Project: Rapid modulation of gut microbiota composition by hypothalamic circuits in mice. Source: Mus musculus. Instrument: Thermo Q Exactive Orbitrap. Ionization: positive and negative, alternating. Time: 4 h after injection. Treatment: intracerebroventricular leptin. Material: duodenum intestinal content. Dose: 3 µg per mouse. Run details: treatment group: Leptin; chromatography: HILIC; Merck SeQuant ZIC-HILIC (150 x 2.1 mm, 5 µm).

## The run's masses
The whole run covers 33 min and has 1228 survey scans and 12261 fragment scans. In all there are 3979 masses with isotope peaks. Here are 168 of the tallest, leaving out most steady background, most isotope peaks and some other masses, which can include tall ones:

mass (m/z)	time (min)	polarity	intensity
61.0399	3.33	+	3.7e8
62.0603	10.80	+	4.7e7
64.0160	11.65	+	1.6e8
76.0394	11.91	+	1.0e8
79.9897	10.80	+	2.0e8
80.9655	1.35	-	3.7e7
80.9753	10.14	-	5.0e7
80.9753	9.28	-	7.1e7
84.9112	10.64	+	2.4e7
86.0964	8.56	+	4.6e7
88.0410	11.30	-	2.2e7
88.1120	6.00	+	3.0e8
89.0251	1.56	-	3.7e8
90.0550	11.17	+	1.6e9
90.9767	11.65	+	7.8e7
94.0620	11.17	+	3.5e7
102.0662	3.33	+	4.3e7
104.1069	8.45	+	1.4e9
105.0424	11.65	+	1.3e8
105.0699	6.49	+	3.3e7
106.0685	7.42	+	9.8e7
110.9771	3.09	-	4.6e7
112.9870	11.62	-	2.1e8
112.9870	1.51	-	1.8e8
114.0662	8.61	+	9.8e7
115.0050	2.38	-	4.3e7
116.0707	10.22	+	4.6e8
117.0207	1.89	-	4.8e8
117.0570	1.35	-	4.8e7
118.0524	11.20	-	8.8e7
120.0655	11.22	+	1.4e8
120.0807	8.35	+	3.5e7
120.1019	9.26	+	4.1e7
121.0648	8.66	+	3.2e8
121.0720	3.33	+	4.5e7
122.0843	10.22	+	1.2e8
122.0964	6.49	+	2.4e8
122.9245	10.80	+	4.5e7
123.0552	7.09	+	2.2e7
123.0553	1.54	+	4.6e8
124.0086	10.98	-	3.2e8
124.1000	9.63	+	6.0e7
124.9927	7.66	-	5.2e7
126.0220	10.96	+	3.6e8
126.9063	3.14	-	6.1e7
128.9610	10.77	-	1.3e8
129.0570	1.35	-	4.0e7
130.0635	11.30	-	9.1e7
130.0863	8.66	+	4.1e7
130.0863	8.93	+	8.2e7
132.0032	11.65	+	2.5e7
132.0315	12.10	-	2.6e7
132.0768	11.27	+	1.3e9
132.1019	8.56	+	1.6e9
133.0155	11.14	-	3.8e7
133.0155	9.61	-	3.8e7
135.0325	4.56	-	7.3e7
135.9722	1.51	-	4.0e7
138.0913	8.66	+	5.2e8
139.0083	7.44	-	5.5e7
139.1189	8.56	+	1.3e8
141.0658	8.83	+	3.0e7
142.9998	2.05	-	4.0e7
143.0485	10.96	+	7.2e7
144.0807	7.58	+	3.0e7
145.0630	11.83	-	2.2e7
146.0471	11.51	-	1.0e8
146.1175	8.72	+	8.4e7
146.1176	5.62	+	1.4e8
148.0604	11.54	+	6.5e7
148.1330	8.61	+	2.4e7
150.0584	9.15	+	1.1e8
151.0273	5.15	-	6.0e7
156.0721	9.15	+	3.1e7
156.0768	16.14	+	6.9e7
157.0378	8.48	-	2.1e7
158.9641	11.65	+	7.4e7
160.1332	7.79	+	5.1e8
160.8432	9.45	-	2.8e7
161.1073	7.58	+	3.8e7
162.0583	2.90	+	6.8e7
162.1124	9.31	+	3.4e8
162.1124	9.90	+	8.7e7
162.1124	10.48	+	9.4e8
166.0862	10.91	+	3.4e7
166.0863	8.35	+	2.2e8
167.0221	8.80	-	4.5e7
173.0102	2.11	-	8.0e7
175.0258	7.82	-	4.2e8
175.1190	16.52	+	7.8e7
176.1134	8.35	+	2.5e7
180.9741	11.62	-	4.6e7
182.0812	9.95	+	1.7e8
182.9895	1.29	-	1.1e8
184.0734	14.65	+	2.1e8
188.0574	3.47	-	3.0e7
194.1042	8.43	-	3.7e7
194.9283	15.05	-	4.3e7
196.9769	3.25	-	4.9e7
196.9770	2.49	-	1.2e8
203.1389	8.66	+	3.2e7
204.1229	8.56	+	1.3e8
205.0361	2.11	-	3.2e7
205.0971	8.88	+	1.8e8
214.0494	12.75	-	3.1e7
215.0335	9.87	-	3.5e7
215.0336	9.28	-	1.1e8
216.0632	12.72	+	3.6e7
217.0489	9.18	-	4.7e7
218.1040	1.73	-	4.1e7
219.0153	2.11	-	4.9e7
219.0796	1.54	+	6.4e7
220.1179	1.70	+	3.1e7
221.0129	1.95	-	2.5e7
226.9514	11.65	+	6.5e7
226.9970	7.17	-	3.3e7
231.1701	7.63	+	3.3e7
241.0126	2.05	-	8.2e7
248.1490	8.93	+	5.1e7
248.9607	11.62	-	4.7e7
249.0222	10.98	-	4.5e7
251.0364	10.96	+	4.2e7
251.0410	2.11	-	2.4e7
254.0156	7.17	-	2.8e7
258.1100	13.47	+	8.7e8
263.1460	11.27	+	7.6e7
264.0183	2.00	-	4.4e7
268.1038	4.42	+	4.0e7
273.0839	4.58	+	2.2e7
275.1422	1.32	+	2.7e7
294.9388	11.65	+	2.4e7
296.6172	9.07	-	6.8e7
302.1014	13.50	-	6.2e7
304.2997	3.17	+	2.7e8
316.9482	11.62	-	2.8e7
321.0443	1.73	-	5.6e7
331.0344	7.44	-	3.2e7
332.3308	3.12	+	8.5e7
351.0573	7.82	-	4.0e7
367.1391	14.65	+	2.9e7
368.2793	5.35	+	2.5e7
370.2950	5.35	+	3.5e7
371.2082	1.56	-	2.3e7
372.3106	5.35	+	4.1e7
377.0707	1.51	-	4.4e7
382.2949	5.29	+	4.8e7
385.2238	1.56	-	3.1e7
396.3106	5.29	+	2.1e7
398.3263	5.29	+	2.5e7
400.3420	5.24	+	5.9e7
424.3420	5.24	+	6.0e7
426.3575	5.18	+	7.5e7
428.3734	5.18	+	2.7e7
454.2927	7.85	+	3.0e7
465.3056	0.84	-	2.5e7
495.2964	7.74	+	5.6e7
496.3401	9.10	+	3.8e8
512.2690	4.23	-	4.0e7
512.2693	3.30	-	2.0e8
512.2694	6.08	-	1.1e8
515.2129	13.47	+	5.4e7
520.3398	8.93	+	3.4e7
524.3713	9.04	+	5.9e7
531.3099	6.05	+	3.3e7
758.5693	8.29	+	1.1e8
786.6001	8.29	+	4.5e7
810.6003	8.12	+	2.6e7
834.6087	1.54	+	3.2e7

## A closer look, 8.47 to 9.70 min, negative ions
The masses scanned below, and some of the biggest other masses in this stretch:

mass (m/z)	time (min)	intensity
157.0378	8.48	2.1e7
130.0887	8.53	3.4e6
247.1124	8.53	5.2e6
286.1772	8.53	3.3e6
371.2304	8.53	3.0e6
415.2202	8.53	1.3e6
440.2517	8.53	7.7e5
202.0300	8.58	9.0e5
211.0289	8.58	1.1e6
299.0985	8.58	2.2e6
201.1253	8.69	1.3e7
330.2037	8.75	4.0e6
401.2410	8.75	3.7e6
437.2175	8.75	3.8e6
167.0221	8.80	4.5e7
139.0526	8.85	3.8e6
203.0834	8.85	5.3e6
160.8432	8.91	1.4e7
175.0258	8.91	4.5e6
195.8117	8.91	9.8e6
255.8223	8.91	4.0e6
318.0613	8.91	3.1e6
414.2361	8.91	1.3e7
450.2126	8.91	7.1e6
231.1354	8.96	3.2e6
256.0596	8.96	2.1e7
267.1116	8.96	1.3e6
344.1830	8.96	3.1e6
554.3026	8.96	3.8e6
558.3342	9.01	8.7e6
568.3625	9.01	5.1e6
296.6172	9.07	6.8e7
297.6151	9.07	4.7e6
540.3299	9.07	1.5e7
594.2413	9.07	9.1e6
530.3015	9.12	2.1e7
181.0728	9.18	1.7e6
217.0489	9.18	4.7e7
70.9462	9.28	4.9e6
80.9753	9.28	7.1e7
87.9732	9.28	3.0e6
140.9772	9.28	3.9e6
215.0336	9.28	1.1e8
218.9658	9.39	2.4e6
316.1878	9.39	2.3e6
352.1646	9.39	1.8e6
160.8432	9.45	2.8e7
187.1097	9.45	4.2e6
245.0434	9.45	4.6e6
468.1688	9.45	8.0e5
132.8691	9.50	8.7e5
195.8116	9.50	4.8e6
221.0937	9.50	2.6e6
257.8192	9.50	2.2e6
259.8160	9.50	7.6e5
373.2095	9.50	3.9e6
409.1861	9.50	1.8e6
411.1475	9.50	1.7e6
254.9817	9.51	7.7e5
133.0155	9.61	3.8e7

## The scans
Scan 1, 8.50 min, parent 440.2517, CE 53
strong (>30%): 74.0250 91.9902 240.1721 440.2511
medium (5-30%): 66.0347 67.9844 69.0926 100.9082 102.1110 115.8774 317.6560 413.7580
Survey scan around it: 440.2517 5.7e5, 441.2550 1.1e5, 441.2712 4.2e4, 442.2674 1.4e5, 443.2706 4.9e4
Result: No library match. No confident formula. Small ions: 74.0250 C2H4NO2-, 66.0347 C4H4N-.

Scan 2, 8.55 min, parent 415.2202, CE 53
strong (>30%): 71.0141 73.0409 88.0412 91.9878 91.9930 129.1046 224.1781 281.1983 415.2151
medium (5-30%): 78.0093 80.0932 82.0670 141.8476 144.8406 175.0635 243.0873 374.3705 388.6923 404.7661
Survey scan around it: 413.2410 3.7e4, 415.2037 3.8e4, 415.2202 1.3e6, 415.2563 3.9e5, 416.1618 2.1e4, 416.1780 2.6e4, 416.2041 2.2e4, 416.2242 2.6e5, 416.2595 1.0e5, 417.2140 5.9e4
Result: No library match. No confident formula. Small ions: 73.0409 C2H5N2O-, 71.0141 C3H3O2-.

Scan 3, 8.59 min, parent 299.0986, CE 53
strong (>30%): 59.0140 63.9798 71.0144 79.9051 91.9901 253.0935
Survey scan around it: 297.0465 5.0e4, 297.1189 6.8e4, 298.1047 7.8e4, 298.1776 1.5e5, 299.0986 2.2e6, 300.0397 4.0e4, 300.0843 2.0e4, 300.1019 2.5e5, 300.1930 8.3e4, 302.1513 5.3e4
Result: Ion formula C10H19O10-; adduct and structure open.
Peak formulas, by exact mass: 59.0140 = C2H3O2- | 71.0144 = C3H3O2- | 253.0935 = C9H17O8- (loss of CH2O2)

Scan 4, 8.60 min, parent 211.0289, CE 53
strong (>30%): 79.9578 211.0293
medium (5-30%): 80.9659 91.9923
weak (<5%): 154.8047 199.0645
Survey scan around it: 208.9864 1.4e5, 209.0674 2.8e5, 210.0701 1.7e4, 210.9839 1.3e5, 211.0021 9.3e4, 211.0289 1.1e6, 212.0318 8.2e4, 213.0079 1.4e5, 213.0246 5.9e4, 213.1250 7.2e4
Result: Likely inorganic or metal-containing ion.

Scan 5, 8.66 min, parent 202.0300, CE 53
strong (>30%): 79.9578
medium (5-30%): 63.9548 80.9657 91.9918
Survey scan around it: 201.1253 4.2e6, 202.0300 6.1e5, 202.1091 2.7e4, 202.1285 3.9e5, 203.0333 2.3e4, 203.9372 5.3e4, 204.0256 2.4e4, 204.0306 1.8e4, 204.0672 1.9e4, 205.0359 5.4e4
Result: Tentative composition C6H8N3O3S-.
Peak formulas, by exact mass: 80.9657 = HO3S- (loss of C6H7N3)

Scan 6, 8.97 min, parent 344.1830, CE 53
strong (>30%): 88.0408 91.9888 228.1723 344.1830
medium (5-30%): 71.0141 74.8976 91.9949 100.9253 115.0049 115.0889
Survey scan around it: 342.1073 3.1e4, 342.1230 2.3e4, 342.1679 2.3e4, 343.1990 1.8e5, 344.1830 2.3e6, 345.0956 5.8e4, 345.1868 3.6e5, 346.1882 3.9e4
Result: Ion formula C15H26N3O6-; adduct and structure open.
Peak formulas, by exact mass: 71.0141 = C3H3O2- | 88.0408 = C3H6NO2- | 228.1723 = C11H22N3O2- (loss of C4H4O4) | 344.1830 = precursor

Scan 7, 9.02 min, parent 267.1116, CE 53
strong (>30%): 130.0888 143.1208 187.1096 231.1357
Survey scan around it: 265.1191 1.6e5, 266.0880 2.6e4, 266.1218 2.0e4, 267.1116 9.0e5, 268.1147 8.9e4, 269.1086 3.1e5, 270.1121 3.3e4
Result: Tentative composition C10H20ClN2O4-.
Peak formulas, by exact mass: 187.1096 = C8H15N2O3- (loss of C2H5ClO) | 231.1357 = C10H19N2O4- (loss of HCl)
Possible structures for C10H20N2O4 [M+Cl]- (probability): 26% Threonylleucine, CC(C)CC(NC(=O)C(N)C(C)O)C(=O)O | 8% Thr-Ile, CCC(C)C(NC(=O)C(N)C(C)O)C(=O)O | 66% not listed

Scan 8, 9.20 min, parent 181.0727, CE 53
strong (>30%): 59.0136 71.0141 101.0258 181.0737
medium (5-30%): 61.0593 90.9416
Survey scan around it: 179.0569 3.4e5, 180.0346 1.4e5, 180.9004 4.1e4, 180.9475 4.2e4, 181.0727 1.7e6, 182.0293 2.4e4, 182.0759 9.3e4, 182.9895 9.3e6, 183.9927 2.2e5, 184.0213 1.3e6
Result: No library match. No confident formula. Small ions: 59.0136 C2H3O2-.

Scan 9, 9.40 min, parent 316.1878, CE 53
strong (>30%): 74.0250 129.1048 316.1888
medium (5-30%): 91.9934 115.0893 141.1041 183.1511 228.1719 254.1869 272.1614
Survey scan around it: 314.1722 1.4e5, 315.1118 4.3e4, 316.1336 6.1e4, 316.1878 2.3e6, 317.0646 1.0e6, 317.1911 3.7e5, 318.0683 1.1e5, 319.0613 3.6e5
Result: C14H26N3O5-; most likely C14H27N3O5 as [M-H]-. No structure assigned.
Peak formulas, by exact mass: 74.0250 = C2H4NO2- | 141.1041 = C7H13N2O- (loss of C7H13NO4) | 183.1511 = C10H19N2O- (loss of C4H7NO4) | 228.1719 = C11H22N3O2- (loss of C3H4O3) | 254.1869 = C13H24N3O2- (loss of CH2O3) | 272.1614 = C12H22N3O4- (loss of C2H4O) | 316.1888 = precursor
Possible structures for C14H27N3O5 [M-H]- (probability): 6% Leu-Val-Ser, CC(C)CC(N)C(=O)NC(C(=O)NC(CO)C(=O)O)C(C)C | 4% Ile-Val-Ser, CCC(C)C(N)C(=O)NC(C(=O)NC(CO)C(=O)O)C(C)C | 90% not listed

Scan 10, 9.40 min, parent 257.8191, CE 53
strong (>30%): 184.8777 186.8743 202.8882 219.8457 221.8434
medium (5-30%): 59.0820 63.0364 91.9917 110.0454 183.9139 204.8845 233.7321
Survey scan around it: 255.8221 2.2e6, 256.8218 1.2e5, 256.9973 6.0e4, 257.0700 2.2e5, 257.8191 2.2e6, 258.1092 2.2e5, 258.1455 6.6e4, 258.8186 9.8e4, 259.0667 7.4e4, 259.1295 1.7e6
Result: Likely inorganic or metal-containing ion.

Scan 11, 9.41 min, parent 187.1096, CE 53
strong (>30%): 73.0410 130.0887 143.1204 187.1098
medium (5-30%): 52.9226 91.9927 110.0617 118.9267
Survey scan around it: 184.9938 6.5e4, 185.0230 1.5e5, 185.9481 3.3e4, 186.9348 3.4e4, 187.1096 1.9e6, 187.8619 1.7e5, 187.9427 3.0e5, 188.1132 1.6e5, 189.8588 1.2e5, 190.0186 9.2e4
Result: C8H15N2O3-; most likely C8H16N2O3 as [M-H]-. No structure assigned.

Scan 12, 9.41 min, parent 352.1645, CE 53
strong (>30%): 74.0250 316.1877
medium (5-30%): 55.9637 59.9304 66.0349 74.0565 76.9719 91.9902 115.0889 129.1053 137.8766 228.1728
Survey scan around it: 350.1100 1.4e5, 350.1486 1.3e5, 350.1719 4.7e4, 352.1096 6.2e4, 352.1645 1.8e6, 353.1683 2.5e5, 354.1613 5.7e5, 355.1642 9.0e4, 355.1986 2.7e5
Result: Appears at about the same time as scan 9, and the two masses fit one molecule, C14H27N3O5, as [M-H]- there and [M+Cl]- here. So this ion is probably C14H27ClN3O5-.
Peak formulas, by exact mass: 66.0349 = C4H4N- | 74.0250 = C2H4NO2- | 91.9902 = C2H3ClNO- | 228.1728 = C11H22N3O2- (loss of C3H5ClO3) | 316.1877 = C14H26N3O5- (loss of HCl)

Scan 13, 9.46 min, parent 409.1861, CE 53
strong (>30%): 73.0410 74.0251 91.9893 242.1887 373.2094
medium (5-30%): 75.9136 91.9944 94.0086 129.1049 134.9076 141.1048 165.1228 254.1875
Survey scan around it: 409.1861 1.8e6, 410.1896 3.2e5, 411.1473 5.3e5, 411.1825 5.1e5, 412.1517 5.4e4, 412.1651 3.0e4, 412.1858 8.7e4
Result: C16H30ClN4O6-; most likely C16H30N4O6 as [M+Cl]-. No structure assigned.
Peak formulas, by exact mass: 73.0410 = C2H5N2O- | 74.0251 = C2H4NO2- | 254.1875 = C13H24N3O2- (loss of C3H6ClNO4) | 373.2094 = C16H29N4O6- (loss of HCl)

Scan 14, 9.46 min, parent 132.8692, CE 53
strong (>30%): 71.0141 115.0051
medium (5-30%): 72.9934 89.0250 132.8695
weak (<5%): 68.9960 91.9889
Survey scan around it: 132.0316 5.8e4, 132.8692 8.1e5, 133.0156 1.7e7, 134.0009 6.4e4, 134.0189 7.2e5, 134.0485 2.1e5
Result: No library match. No confident formula. The spectrum may be mixed.

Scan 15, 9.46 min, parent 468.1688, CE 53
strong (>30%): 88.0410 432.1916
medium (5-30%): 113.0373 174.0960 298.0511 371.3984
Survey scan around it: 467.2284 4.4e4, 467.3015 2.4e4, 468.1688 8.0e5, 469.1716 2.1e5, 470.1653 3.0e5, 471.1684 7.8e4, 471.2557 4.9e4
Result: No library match. No confident formula. Mass differences fit HCl to 432.1916. Small ions: 88.0410 C3H6NO2-.

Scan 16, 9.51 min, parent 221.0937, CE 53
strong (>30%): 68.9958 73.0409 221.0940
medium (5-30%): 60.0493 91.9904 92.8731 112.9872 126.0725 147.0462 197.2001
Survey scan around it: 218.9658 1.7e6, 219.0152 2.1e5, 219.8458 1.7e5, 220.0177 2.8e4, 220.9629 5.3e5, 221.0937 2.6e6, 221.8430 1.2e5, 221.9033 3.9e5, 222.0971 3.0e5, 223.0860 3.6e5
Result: [M-H]- of C11H14N2O3; probably Glycyl-phenylalanine, NCC(=O)NC(Cc1ccccc1)C(=O)O or a near isomer. Likely class: Carboxylic acids and derivatives.
Peak formulas, by exact mass: 73.0409 = C2H5N2O- (loss of C9H8O2) | 147.0462 = C9H7O2- (loss of C2H6N2O) | 221.0940 = precursor

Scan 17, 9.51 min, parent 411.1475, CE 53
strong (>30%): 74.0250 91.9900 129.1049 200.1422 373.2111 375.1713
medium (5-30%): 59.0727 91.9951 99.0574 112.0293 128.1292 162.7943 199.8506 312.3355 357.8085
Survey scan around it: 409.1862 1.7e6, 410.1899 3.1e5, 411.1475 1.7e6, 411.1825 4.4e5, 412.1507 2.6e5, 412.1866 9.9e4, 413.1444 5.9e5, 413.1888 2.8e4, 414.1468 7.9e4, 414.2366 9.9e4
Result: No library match. Candidate ion formulas, none certain: C23H24ClN2O3- 0.19. Mass differences fit HCl to 375.1713. Small ions: 74.0250 C2H4NO2-.

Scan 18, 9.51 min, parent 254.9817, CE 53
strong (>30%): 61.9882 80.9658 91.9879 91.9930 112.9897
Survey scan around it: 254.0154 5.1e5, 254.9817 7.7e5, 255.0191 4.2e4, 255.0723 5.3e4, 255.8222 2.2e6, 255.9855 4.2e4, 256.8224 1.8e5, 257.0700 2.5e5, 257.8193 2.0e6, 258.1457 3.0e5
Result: Tentative composition C6H7O9S-. This scan alone may not settle the call. Much of the strong signal is not assigned to this ion.

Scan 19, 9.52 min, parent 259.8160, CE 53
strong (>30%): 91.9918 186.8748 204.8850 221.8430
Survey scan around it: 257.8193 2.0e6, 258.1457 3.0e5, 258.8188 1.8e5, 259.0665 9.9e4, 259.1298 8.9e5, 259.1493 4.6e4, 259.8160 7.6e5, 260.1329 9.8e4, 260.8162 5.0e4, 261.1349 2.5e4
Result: Likely inorganic or metal-containing ion.

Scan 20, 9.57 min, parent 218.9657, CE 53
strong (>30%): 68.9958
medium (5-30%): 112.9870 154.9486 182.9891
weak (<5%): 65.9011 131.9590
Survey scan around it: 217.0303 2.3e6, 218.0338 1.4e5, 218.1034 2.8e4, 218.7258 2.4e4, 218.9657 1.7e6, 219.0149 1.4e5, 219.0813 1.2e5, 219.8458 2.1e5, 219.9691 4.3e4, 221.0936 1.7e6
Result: C3H2ClF6O2-; most likely C3H2F6O2 as [M+Cl]-. No structure assigned.
Peak formulas, by exact mass: 68.9958 = CF3- (loss of C2H2ClF3O2) | 182.9891 = C3HF6O2- (loss of HCl)
Possible structures for C3H2F6O2 [M+Cl]- (probability): 57% 1,1,1,3,3,3-hexafluoropropane-2,2-diol, OC(O)(C(F)(F)F)C(F)(F)F | 43% not listed

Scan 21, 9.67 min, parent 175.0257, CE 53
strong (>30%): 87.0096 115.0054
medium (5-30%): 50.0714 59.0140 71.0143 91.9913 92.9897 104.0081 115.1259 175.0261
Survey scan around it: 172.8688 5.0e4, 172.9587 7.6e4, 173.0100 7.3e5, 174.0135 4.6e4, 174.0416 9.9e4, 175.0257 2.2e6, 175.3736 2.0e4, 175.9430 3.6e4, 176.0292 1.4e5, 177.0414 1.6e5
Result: Possibly a dimer of the ion at 87.0096. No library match. No confident formula. Mass differences fit C2H4O2 to 115.0054. Small ions: 71.0143 C3H3O2-, 59.0140 C2H3O2-.

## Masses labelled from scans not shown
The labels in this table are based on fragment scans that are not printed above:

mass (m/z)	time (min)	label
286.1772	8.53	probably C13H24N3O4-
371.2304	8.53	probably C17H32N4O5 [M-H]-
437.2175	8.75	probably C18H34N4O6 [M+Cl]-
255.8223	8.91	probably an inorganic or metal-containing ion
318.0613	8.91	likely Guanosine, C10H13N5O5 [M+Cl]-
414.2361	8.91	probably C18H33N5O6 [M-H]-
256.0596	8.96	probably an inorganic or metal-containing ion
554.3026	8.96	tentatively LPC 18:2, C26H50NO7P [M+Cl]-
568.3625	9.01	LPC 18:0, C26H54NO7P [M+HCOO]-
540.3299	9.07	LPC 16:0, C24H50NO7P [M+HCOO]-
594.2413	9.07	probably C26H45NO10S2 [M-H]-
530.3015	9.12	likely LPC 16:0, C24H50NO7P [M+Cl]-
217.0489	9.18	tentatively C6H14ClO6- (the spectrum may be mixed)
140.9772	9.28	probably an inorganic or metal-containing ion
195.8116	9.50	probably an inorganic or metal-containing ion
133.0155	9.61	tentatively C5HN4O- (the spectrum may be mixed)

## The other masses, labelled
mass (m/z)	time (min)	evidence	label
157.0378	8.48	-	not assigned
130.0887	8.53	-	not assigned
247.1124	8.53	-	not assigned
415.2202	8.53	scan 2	not assigned
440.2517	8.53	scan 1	not assigned
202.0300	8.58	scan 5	tentatively C6H8N3O3S-
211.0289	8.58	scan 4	probably an inorganic or metal-containing ion
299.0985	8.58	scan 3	C10H19O10-
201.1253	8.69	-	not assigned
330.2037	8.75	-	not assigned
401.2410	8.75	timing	probably [M-H]- of the molecule that gives 437.2175 (C18H34N4O6)
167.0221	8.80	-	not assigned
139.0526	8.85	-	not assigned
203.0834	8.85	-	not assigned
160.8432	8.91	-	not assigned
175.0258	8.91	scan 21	not assigned
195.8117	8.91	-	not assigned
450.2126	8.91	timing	probably [M+Cl]- of the molecule that gives 414.2361 (C18H33N5O6)
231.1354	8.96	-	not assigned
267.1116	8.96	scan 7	tentatively C10H20ClN2O4-
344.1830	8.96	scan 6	C15H26N3O6-
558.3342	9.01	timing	probably [M+Cl]- of the molecule that gives 568.3625 (LPC 18:0)
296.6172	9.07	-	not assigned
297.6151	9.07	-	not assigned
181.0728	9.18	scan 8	not assigned
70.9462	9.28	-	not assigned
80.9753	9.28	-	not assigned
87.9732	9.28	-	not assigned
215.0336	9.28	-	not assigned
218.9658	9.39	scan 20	probably C3H2F6O2 [M+Cl]-
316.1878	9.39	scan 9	probably C14H27N3O5 [M-H]-
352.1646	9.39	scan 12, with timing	probably [M+Cl]- of the molecule that gives 316.1878 (C14H27N3O5)
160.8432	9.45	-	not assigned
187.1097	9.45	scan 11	probably C8H16N2O3 [M-H]-
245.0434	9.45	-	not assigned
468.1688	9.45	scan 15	not assigned
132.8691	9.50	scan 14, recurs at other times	not assigned (perhaps background, or a peak's tail)
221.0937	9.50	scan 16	likely Glycyl-phenylalanine or an isomer, C11H14N2O3 [M-H]-
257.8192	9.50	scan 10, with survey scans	probably an isotope peak of 255.8222
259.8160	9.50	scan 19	probably an inorganic or metal-containing ion
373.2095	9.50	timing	probably [M-H]- of the molecule that gives 409.1861 (C16H30N4O6)
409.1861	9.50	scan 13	probably C16H30N4O6 [M+Cl]-
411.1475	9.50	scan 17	not assigned
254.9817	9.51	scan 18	tentatively C6H7O9S- (the spectrum may be mixed)

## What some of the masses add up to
- At 8.75 min, 2 masses probably come from one molecule, C18H34N4O6: 437.2175 [M+Cl]- and 401.2410 [M-H]-.
- At 8.91 min, 2 masses probably come from one molecule, C18H33N5O6: 414.2361 [M-H]- and 450.2126 [M+Cl]-.
- At 9.01 min, 2 masses probably come from one molecule, LPC 18:0 (C26H54NO7P): 568.3625 [M+HCOO]- and 558.3342 [M+Cl]-.
- At 9.39 min, 2 masses probably come from one molecule, C14H27N3O5: 316.1878 [M-H]- and 352.1646 [M+Cl]-.
- At 9.50 min, 2 masses probably come from one molecule, C16H30N4O6: 409.1861 [M+Cl]- and 373.2095 [M-H]-.